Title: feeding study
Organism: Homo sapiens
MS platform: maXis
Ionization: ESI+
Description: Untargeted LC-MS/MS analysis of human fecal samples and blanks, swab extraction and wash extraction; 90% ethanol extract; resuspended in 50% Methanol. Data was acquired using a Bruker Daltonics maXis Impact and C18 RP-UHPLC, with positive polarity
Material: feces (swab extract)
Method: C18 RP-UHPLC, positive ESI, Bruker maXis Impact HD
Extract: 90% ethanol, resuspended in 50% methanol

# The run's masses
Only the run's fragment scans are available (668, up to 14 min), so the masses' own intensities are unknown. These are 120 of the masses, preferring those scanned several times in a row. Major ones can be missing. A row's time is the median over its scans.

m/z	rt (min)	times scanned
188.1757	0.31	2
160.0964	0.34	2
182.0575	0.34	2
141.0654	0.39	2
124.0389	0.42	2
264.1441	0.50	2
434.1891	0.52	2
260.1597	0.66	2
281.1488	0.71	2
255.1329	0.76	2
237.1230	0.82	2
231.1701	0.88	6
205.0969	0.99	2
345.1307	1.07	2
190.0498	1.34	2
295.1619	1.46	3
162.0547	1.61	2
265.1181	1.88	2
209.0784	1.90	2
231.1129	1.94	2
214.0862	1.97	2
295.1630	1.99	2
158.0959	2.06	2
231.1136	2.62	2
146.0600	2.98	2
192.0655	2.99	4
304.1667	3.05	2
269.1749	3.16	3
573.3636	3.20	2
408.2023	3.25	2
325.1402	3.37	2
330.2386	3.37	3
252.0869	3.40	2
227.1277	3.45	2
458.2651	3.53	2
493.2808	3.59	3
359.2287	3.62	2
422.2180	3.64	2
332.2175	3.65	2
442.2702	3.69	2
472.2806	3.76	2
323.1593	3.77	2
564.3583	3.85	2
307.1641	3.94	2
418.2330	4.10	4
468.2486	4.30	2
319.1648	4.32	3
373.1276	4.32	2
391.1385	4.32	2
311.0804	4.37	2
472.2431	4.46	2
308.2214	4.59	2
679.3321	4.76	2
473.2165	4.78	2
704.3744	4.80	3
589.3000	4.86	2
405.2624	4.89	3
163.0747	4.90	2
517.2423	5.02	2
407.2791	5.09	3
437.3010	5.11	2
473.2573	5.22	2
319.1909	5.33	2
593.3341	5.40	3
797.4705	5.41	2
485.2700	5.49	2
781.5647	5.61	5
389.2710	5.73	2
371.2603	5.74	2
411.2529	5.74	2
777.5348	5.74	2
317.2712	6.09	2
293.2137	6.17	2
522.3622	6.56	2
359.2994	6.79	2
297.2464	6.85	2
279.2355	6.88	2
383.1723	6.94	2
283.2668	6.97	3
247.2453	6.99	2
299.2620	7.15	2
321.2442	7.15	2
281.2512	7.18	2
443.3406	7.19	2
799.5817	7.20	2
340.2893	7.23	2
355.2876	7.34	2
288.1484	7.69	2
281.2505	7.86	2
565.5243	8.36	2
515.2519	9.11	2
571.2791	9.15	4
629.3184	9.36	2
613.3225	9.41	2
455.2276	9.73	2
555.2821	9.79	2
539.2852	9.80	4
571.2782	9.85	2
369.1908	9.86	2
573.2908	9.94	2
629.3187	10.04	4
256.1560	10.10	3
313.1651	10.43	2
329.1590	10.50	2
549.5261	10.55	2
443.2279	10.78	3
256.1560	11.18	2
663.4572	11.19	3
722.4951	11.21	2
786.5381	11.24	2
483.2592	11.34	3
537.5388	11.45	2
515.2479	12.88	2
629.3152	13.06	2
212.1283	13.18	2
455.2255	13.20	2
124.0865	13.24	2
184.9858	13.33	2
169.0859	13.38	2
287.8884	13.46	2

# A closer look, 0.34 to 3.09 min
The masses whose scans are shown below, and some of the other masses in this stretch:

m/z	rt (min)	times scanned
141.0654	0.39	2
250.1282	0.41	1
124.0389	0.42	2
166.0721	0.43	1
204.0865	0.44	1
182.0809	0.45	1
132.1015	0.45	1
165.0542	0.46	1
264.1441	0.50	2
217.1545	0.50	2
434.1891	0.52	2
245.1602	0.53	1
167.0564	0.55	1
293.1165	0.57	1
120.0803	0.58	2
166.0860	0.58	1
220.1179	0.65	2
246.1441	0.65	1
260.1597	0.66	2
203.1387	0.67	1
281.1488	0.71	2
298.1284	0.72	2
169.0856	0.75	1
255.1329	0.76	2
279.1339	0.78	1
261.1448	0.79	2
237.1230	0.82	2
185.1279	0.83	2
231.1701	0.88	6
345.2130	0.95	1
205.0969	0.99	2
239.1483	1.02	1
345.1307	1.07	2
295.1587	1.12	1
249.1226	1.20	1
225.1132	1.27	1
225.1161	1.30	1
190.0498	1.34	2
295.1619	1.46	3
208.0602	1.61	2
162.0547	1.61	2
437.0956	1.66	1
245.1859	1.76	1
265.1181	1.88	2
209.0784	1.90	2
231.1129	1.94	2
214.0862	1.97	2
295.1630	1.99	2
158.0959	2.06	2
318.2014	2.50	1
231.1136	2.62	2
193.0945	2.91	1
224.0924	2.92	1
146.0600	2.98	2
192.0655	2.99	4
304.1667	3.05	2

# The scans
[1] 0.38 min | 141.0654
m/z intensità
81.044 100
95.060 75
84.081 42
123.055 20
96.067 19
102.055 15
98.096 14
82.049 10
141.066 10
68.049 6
Tentatively imidazole propionate, O=C(O)CCc1c[nH]cn1 (C6H8N2O2, [M+H]+). (p = 0.68).
Possible structures for C6H8N2O2 [M+H]+ (probability):
- imidazole propionate, O=C(O)CCc1c[nH]cn1 68%
- not listed 32%
Peaks:
- 68.049 C4H6N+ loss of C2H3NO2
- 81.044 C4H5N2+ loss of C2H4O2
- 95.060 C5H7N2+ loss of CH2O2
- 102.055 C4H8NO2+ loss of C2HN

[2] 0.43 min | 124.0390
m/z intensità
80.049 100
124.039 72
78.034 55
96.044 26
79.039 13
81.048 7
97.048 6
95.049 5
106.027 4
Appears at about the same time as scan 1, and the two masses fit one molecule, C6H8N2O2, as [M+H]+ there and [M+H-NH3]+ here. Without that clue: [M+H]+ of C6H5NO2, probably nicotinic acid, O=C(O)c1cccnc1. (p = 0.89).
Possible structures for C6H5NO2 [M+H]+ (probability):
- nicotinic acid, O=C(O)c1cccnc1 89%
- not listed 11%
Peaks:
- 78.034 C5H4N+ loss of CH2O2
- 80.049 C5H6N+ loss of CO2
- 96.044 C5H6NO+ loss of CO
- 106.027 C6H4NO+ loss of H2O
- 124.039 C6H6NO2+ (precursor)

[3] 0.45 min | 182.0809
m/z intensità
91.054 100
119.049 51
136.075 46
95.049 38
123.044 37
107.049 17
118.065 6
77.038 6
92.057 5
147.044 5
Putatively Tyrosine (C9H11NO3, [M+H]+): c1(O)ccc(CC(N)C(=O)O)cc1.
Peaks:
- 77.038 C6H5+ phenyl
- 91.054 C7H7+ benzyl/tropylium
- 95.049 C6H7O+ (piece *c1ccc(O)cc1)
- 107.049 C7H7O+ hydroxybenzyl
- 118.065 C8H8N+ loss of CH2O2 + H2O
- 119.049 C8H7O+ loss of CH5NO2
- 136.075 C8H10NO+ tyrosine immonium
- 147.044 C9H7O2+ loss of H2O + NH3

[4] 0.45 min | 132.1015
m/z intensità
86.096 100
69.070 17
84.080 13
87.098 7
Ion C6H14NO2+, likely [M+H]+ of C6H13NO2; structure open. (p = 0.75).
Possible structures for C6H13NO2 [M+H]+ (probability):
- Isoleucine, CCC(C)C(N)C(=O)O 18%
- Leucine, CC(C)CC(N)C(=O)O 8%
- Norleucine, CCCCC(N)C(=O)O 5%
- not listed 69%
Peaks:
- 69.070 C5H9+ loss of CH5NO2
- 84.080 C5H10N+ loss of CH4O2
- 86.096 C5H12N+ loss of CH2O2

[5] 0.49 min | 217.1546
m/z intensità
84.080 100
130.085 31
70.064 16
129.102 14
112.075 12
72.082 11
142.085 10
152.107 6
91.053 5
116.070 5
Ion C10H21N2O3+, likely [M+H]+ of C10H20N2O3; structure open. (p = 0.89).
Possible structures for C10H20N2O3 [M+H]+ (probability):
- Lys-C4:0, CCCC(=O)NC(CCCCN)C(=O)O 12%
- not listed 88%
Peaks:
- 70.064 C4H8N+
- 72.082 C4H10N+
- 84.080 C5H10N+
- 91.053 C7H7+
- 112.075 C6H10NO+
- 116.070 C5H10NO2+
- 129.102 C6H13N2O+ loss of C4H8O2
- 130.085 C6H12NO2+ loss of C4H9NO
- 142.085 C7H12NO2+ loss of C3H9NO
- 152.107 C9H14NO+

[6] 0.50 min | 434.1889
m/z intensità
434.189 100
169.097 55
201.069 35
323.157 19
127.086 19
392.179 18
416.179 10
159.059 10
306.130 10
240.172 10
Ion C17H32N5O4S2+, likely [M+H]+ of C17H31N5O4S2; structure open. (p = 0.85).
Peaks:
- 127.086 C6H11N2O+
- 159.059 C6H11N2OS+
- 169.097 C8H13N2O2+
- 240.172 C12H22N3O2+
- 392.179 C15H30N5O3S2+ loss of C2H2O
- 416.179 C17H30N5O3S2+ loss of H2O
- 434.189 C17H32N5O4S2+ (precursor)

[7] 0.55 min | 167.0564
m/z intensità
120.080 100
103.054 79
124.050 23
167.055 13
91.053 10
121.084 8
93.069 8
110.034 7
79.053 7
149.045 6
Ion formula C6H7N4O2+; adduct and structure open. Some main peaks are unassigned, so the spectrum may be mixed.

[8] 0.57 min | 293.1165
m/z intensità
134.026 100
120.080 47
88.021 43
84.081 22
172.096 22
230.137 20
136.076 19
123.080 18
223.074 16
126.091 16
Ion C11H21N2O5S+, likely [M+H]+ of C11H20N2O5S; structure open. (p = 0.80).
Peaks:
- 84.081 C5H10N+
- 88.021 C3H6NS+
- 120.080 C8H10N+
- 126.091 C7H12NO+
- 134.026 C4H8NO2S+
- 136.076 C8H10NO+
- 172.096 C8H14NO3+
- 223.074 C7H15N2O4S+ loss of C4H6O
- 230.137 C11H20NO4+ loss of HNOS

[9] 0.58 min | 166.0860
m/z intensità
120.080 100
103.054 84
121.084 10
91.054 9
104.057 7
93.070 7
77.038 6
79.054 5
C9H11NO2, seen as [M+H]+. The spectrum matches Phenylalanine, c1ccccc1CC(N)C(=O)O (MSI level 2).
Peaks:
- 79.054 C6H7+ (piece *c1ccccc1)
- 91.054 C7H7+ benzyl/tropylium
- 93.070 C7H9+ (piece *Cc1ccccc1)
- 103.054 C8H7+ loss of CH5NO2
- 120.080 C8H10N+ phenylalanine immonium

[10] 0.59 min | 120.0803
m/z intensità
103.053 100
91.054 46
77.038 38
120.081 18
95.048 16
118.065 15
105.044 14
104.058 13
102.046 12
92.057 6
Ion formula C8H10N+; adduct and structure open. May be an in-source fragment. (p = 1.00).
Peaks:
- 77.038 C6H5+ loss of C2H5N
- 91.054 C7H7+ loss of CH3N
- 103.053 C8H7+ loss of NH3
- 120.081 C8H10N+ (precursor)

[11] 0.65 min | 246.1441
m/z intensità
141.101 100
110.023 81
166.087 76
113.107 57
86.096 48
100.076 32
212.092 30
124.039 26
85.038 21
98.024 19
Tentatively Asn-Leu, CC(C)CC(NC(=O)C(N)CC(N)=O)C(=O)O or a related isomer (C10H19N3O4, [M+H]+). (p = 0.53).
Peaks:
- 85.038 C3H5N2O+
- 86.096 C5H12N+
- 98.024 C4H4NO2+
- 100.076 C5H10NO+
- 110.023 C5H4NO2+
- 113.107 C6H13N2+
- 124.039 C6H6NO2+
- 141.101 C7H13N2O+
- 166.087 C9H12NO2+

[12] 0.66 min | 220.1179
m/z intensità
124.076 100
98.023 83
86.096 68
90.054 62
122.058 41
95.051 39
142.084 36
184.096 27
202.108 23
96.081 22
Tentatively pantothenic acid, CC(C)(CO)C(O)C(=O)NCCC(=O)O (C9H17NO5, [M+H]+). (p = 0.63).
Possible structures for C9H17NO5 [M+H]+ (probability):
- pantothenic acid, CC(C)(CO)C(O)C(=O)NCCC(=O)O 63%
- 3-[(3,5-dihydroxy-3-methylpentanoyl)amino]propanoic acid, CC(O)(CCO)CC(=O)NCCC(=O)O 6%
- 3-[(2,4-dihydroxy-4-methylpentanoyl)amino]propanoic acid, CC(C)(O)CC(O)C(=O)NCCC(=O)O 5%
- 2-[(2,4-dihydroxy-4-methylpentanoyl)amino]propanoic acid, CC(NC(=O)C(O)CC(C)(C)O)C(=O)O 4%
- not listed 22%
Peaks:
- 86.096 C5H12N+
- 90.054 C3H8NO2+
- 96.081 C6H10N+
- 98.023 C4H4NO2+
- 124.076 C7H10NO+
- 142.084 C7H12NO2+ loss of C2H6O3
- 184.096 C9H14NO3+ loss of 2 H2O
- 202.108 C9H16NO4+ loss of H2O

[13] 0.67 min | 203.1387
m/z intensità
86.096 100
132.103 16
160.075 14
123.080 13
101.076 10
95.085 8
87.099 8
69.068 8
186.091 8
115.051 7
Ion C9H19N2O3+, likely [M+H]+ of C9H18N2O3; structure open. (p = 0.81). Likely class: Carboxylic acids and derivatives.
Possible structures for C9H18N2O3 [M+H]+ (probability):
- Ala-Ile, CCC(C)C(NC(=O)C(C)N)C(=O)O 15%
- Leu-ala, CC(C)CC(N)C(=O)NC(C)C(=O)O 13%
- H-Beta-Ala-Leu-OH, CC(C)CC(NC(=O)CCN)C(=O)O 10%
- Ala-Leu, CC(C)CC(NC(=O)C(C)N)C(=O)O 4%
- not listed 58%
Peaks:
- 69.068 C5H9+
- 86.096 C5H12N+
- 95.085 C7H11+
- 115.051 C4H7N2O2+ loss of C5H12O
- 132.103 C6H14NO2+ loss of C3H5NO

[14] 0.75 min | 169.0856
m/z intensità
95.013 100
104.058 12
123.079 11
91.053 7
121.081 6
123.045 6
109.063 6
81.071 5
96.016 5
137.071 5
Ion C9H13O3+, likely [M+H]+ of C9H12O3; structure open. (p = 0.84).
Possible structures for C9H12O3 [M+H]+ (probability):
- 4-Ipomeanol, CC(O)CCC(=O)c1ccoc1 11%
- not listed 89%
Peaks:
- 81.071 C6H9+ loss of C3H4O3
- 91.053 C7H7+ loss of C2H6O3
- 95.013 C5H3O2+ loss of C4H10O

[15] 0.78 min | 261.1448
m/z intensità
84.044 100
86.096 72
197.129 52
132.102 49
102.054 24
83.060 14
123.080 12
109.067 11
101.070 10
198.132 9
Ion C11H21N2O5+, likely [M+H]+ of C11H20N2O5; structure open. (p = 0.95).
Possible structures for C11H20N2O5 [M+H]+ (probability):
- Glu-Leu, CC(C)CC(NC(=O)C(N)CCC(=O)O)C(=O)O 50%
- glutamylisoleucine, CCC(C)C(NC(=O)C(N)CCC(=O)O)C(=O)O 4%
- not listed 46%
Peaks:
- 83.060 C4H7N2+
- 84.044 C4H6NO+
- 86.096 C5H12N+
- 101.070 C4H9N2O+
- 102.054 C4H8NO2+
- 132.102 C6H14NO2+
- 197.129 C10H17N2O2+ loss of CH2O2 + H2O

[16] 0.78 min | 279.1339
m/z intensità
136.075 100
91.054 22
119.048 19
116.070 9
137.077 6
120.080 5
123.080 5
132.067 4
C14H18N2O4, [M+H]+: tyrosyl-proline or an isomer (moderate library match). NC(Cc1ccc(O)cc1)C(=O)N1CCCC1C(=O)O.
Peaks:
- 91.054 C7H7+
- 116.070 C5H10NO2+
- 119.048 C8H7O+
- 136.075 C8H10NO+

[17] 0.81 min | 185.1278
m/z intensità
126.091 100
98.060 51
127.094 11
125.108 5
[M+H]+ of C9H16N2O2, probably N-[3-(2-oxopyrrolidin-1-yl)propyl]acetamide, CC(=O)NCCCN1CCCC1=O. (p = 0.75). Likely class: Pyrrolidines.
Possible structures for C9H16N2O2 [M+H]+ (probability):
- N-[3-(2-oxopyrrolidin-1-yl)propyl]acetamide, CC(=O)NCCCN1CCCC1=O 75%
- not listed 25%
Peaks:
- 98.060 C5H8NO+ loss of C4H9NO
- 125.108 C7H13N2+ loss of C2H4O2
- 126.091 C7H12NO+ (piece *CCCN1CCCC1=O)

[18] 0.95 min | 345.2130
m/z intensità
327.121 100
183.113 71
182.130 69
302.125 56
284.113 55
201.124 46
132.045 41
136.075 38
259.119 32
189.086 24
Ion C15H29N4O5+, likely [M+H]+ of C15H28N4O5; structure open. A better scan would help confirm this. (p = 0.92).
Possible structures for C15H28N4O5 [M+H]+ (probability):
- Gln-Val-Val, CC(C)C(NC(=O)C(NC(=O)C(N)CCC(N)=O)C(C)C)C(=O)O 35%
- not listed 65%
Peaks:
- 132.045 C8H6NO+
- 136.075 C8H10NO+
- 182.130 C9H16N3O+
- 183.113 C9H15N2O2+
- 189.086 C7H13N2O4+
- 201.124 C9H17N2O3+

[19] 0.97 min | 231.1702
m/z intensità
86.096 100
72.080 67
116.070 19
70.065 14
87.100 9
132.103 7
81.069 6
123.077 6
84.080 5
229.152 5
Tentatively H-Ile-Val-OH, CCC(C)C(N)C(=O)NC(C(=O)O)C(C)C or a related isomer (C11H22N2O3, [M+H]+). (p = 0.57).
Possible structures for C11H22N2O3 [M+H]+ (probability):
- H-Ile-Val-OH, CCC(C)C(N)C(=O)NC(C(=O)O)C(C)C 11%
- Leucylvaline, CC(C)CC(N)C(=O)NC(C(=O)O)C(C)C 9%
- not listed 80%
Peaks:
- 70.065 C4H8N+
- 72.080 C4H10N+
- 81.069 C6H9+
- 84.080 C5H10N+
- 86.096 C5H12N+
- 116.070 C5H10NO2+
- 132.103 C6H14NO2+ loss of C5H9NO

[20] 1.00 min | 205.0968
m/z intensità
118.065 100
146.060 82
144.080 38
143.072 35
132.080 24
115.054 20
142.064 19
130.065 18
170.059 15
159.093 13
[M+H]+ of Tryptophan (C11H12N2O2); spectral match. NC(Cc1c[nH]c2ccccc12)C(=O)O.
Peaks:
- 115.054 C9H7+ loss of C2H6N2O2
- 118.065 C8H8N+ (piece *c1c[nH]c2ccccc12)
- 130.065 C9H8N+ indolylmethyl (quinolinium)
- 132.080 C9H10N+ (piece *Cc1c[nH]c2ccccc12)
- 142.064 C10H8N+ loss of CH5NO2
- 144.080 C10H10N+ loss of CH3NO2
- 146.060 C9H8NO+ loss of C2H5NO
- 159.093 C10H11N2+ tryptophan immonium
- 170.059 C11H8NO+ loss of H2O + NH3

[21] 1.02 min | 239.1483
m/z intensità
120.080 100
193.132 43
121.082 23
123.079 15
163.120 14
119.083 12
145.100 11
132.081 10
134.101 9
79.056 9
Possibly a dimer of the ion at 120.080. Small ions: 79.056 C6H7+. No confident formula. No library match.

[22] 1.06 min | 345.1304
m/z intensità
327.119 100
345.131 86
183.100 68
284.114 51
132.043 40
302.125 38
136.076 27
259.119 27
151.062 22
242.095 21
Precursor loses H2O to 327.119, HNCO to 302.125. Ranked ion formulas (unconfirmed): C15H25N2O3S2+ 0.33. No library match.

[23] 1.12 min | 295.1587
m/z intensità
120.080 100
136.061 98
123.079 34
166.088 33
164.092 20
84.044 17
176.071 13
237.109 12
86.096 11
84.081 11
Small ions: 86.096 C5H12N+, 84.081 C5H10N+. No confident formula. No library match.

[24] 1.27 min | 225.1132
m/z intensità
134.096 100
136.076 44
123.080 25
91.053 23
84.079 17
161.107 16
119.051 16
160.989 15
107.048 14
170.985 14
Small ions: 84.079 C5H10N+. Ranked ion formulas (unconfirmed): C13H13N4+ 0.45. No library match.

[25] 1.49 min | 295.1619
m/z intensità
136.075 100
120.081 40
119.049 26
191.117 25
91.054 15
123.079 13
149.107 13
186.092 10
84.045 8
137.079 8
Tentatively H-Tyr-Leu-OH, CC(C)CC(NC(=O)C(N)Cc1ccc(O)cc1)C(=O)O or a related isomer (C15H22N2O4, [M+H]+). A better scan would help confirm this. (p = 0.63).
Possible structures for C15H22N2O4 [M+H]+ (probability):
- H-Tyr-Leu-OH, CC(C)CC(NC(=O)C(N)Cc1ccc(O)cc1)C(=O)O 26%
- H-Tyr-Ile-OH, CCC(C)C(NC(=O)C(N)Cc1ccc(O)cc1)C(=O)O 6%
- not listed 68%
Peaks:
- 84.045 C4H6NO+
- 91.054 C7H7+
- 119.049 C8H7O+
- 120.081 C8H10N+
- 136.075 C8H10NO+
- 149.107 C9H13N2+
- 186.092 C12H12NO+
- 191.117 C11H15N2O+

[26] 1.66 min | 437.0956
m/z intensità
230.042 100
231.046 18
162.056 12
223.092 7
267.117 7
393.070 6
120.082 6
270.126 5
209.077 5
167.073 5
Best ion formula, uncertain: C20H18N2NaO8+. A better scan would help confirm this. (p = 0.84).
Peaks:
- 120.082 C8H10N+
- 162.056 C9H8NO2+

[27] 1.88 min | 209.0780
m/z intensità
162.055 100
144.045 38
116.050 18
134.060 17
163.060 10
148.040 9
No confident formula. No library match.

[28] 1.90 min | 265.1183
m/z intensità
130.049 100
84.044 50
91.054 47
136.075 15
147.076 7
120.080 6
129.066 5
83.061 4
Level 2: Phenylacetylglutamine | C13H16N2O4 | [M+H]+ | O=C(O)C(CCC(=N)O)N=C(O)Cc1ccccc1.
Peaks:
- 83.061 C4H7N2+
- 84.044 C4H6NO+
- 91.054 C7H7+ benzyl/tropylium
- 129.066 C5H9N2O2+
- 130.049 C5H8NO3+ (piece *C(CCC(=N)O)C(=O)O)
- 136.075 C8H10NO+ (piece *N=C(O)Cc1ccccc1)
- 147.076 C5H11N2O3+

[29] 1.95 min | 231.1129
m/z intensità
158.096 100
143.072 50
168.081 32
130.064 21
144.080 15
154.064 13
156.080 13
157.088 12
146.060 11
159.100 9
[M+H]+ of Tetrahydroharman-3-carboxylic acid (C13H14N2O2); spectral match. CC1NC(C(=O)O)Cc2c1[nH]c1ccccc21.
Peaks:
- 130.064 C9H8N+ indolylmethyl (quinolinium)
- 144.080 C10H10N+ loss of C3H5NO2
- 146.060 C9H8NO+ loss of C4H7NO
- 154.064 C11H8N+ loss of C2H7NO2
- 156.080 C11H10N+ loss of C2H5NO2
- 158.096 C11H12N+ loss of C2H3NO2
- 168.081 C12H10N+ loss of CH5NO2

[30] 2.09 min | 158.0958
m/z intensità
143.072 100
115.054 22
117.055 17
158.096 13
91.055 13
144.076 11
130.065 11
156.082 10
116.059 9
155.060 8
Ion C11H12N+, likely [M+H]+ of C11H11N; structure open. (p = 0.77).
Peaks:
- 91.055 C7H7+ loss of C4H5N
- 115.054 C9H7+ loss of C2H5N
- 130.065 C9H8N+ loss of C2H4
- 158.096 C11H12N+ (precursor)

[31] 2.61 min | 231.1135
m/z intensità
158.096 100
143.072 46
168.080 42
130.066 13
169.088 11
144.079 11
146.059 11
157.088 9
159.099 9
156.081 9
Level 2: Tetrahydroharman-3-carboxylic acid | C13H14N2O2 | [M+H]+ | CC1NC(C(=O)O)Cc2c1[nH]c1ccccc21.
Peaks:
- 130.066 C9H8N+ indolylmethyl (quinolinium)
- 144.079 C10H10N+ loss of C3H5NO2
- 146.059 C9H8NO+ loss of C4H7NO
- 156.081 C11H10N+ loss of C2H5NO2
- 158.096 C11H12N+ loss of C2H3NO2
- 168.080 C12H10N+ loss of CH5NO2

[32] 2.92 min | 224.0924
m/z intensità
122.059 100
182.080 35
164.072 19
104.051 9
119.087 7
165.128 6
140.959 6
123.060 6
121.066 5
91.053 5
Ion C11H14NO4+, likely [M+H]+ of C11H13NO4; structure open. (p = 0.76).
Peaks:
- 91.053 C7H7+
- 119.087 C9H11+
- 121.066 C8H9O+
- 122.059 C7H8NO+
- 164.072 C9H10NO2+ loss of C2H4O2
- 182.080 C9H12NO3+ loss of C2H2O

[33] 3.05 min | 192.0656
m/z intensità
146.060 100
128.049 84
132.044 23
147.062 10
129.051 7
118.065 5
[M+H]+, C10H9NO3, O=C(O)CC1C(O)=Nc2ccccc21, (2-oxo-2,3-dihydro-1H-indol-3-yl)acetic acid [level 2].
Peaks:
- 118.065 C8H8N+ loss of C2H2O3
- 128.049 C9H6N+ loss of CH2O2 + H2O
- 132.044 C8H6NO+ (piece *C1C(O)=Nc2ccccc21)
- 146.060 C9H8NO+ loss of CH2O2

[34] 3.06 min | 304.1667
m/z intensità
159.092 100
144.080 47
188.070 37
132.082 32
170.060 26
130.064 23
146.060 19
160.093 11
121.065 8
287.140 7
Tentatively tryptophylvaline, CC(C)C(NC(=O)C(N)Cc1c[nH]c2ccccc12)C(=O)O or a related isomer (C16H21N3O3, [M+H]+). (p = 0.69). Likely class: Carboxylic acids and derivatives.
Peaks:
- 121.065 C8H9O+
- 130.064 C9H8N+
- 132.082 C9H10N+
- 144.080 C10H10N+
- 146.060 C9H8NO+
- 159.092 C10H11N2+
- 170.060 C11H8NO+
- 188.070 C11H10NO2+
- 287.140 C16H19N2O3+ loss of NH3

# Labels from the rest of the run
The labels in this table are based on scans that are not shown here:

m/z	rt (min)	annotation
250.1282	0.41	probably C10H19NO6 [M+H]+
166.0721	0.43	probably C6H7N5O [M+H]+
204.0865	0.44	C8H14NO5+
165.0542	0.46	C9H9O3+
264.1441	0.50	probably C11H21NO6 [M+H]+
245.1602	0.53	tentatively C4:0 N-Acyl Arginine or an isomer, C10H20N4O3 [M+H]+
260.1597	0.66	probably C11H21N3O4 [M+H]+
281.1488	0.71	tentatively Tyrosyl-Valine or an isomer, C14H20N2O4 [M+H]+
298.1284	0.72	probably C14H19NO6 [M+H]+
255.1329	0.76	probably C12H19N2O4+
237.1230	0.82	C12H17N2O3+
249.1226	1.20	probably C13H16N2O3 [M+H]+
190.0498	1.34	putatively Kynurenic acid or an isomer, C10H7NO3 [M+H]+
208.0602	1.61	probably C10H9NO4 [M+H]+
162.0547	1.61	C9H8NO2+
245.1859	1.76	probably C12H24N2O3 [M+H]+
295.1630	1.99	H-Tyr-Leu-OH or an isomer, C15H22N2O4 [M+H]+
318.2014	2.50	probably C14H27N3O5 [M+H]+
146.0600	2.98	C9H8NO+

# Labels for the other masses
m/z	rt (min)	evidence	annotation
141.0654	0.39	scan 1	tentatively imidazole propionate, C6H8N2O2 [M+H]+
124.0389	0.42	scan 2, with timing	likely nicotinic acid, C6H5NO2 [M+H]+, though it may just be [M+H-NH3]+ of the molecule that gives 141.0654 (tentatively imidazole propionate)
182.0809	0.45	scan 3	putatively Tyrosine, C9H11NO3 [M+H]+
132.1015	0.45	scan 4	probably C6H13NO2 [M+H]+
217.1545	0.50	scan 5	probably C10H20N2O3 [M+H]+
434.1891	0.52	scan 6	probably C17H31N5O4S2 [M+H]+
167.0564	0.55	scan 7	probably C6H7N4O2+ (the spectrum may be mixed)
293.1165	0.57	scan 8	probably C11H20N2O5S [M+H]+
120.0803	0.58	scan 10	C8H10N+
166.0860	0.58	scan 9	putatively Phenylalanine, C9H11NO2 [M+H]+
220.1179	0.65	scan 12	tentatively pantothenic acid, C9H17NO5 [M+H]+
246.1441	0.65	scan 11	tentatively Asn-Leu or an isomer, C10H19N3O4 [M+H]+
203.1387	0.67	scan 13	probably C9H18N2O3 [M+H]+
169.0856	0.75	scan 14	probably C9H12O3 [M+H]+
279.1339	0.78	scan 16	tentatively tyrosyl-proline or an isomer, C14H18N2O4 [M+H]+
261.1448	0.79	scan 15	probably C11H20N2O5 [M+H]+
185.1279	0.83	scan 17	likely N-[3-(2-oxopyrrolidin-1-yl)propyl]acetamide, C9H16N2O2 [M+H]+
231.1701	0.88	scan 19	tentatively H-Ile-Val-OH or an isomer, C11H22N2O3 [M+H]+
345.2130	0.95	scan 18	probably C15H28N4O5 [M+H]+
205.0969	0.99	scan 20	putatively Tryptophan, C11H12N2O2 [M+H]+
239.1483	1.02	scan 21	unknown
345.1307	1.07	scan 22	unknown
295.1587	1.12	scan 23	unknown
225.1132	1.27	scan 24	unknown
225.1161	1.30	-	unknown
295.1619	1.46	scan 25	tentatively H-Tyr-Leu-OH or an isomer, C15H22N2O4 [M+H]+
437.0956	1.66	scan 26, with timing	probably [2M+Na]+ of the molecule that gives 208.0602 (C10H9NO4)
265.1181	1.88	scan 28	putatively Phenylacetylglutamine, C13H16N2O4 [M+H]+
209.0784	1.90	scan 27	unknown
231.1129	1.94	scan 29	putatively Tetrahydroharman-3-carboxylic acid, C13H14N2O2 [M+H]+
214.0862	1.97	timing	probably [M+H-NH3]+ of the molecule that gives 231.1129 (putatively Tetrahydroharman-3-carboxylic acid)
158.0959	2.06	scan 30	probably C11H11N [M+H]+
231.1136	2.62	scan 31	putatively Tetrahydroharman-3-carboxylic acid, C13H14N2O2 [M+H]+
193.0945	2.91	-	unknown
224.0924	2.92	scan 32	probably C11H13NO4 [M+H]+
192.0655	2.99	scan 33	putatively (2-oxo-2,3-dihydro-1H-indol-3-yl)acetic acid, C10H9NO3 [M+H]+
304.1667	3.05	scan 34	tentatively tryptophylvaline or an isomer, C16H21N3O3 [M+H]+

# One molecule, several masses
- At 1.61 min, 2 masses probably come from one molecule, C10H9NO4: 208.0602 [M+H]+ and 437.0956 [2M+Na]+.
- At 1.94 min, 2 masses probably come from one molecule, putatively Tetrahydroharman-3-carboxylic acid (C13H14N2O2): 231.1129 [M+H]+ and 214.0862 [M+H-NH3]+.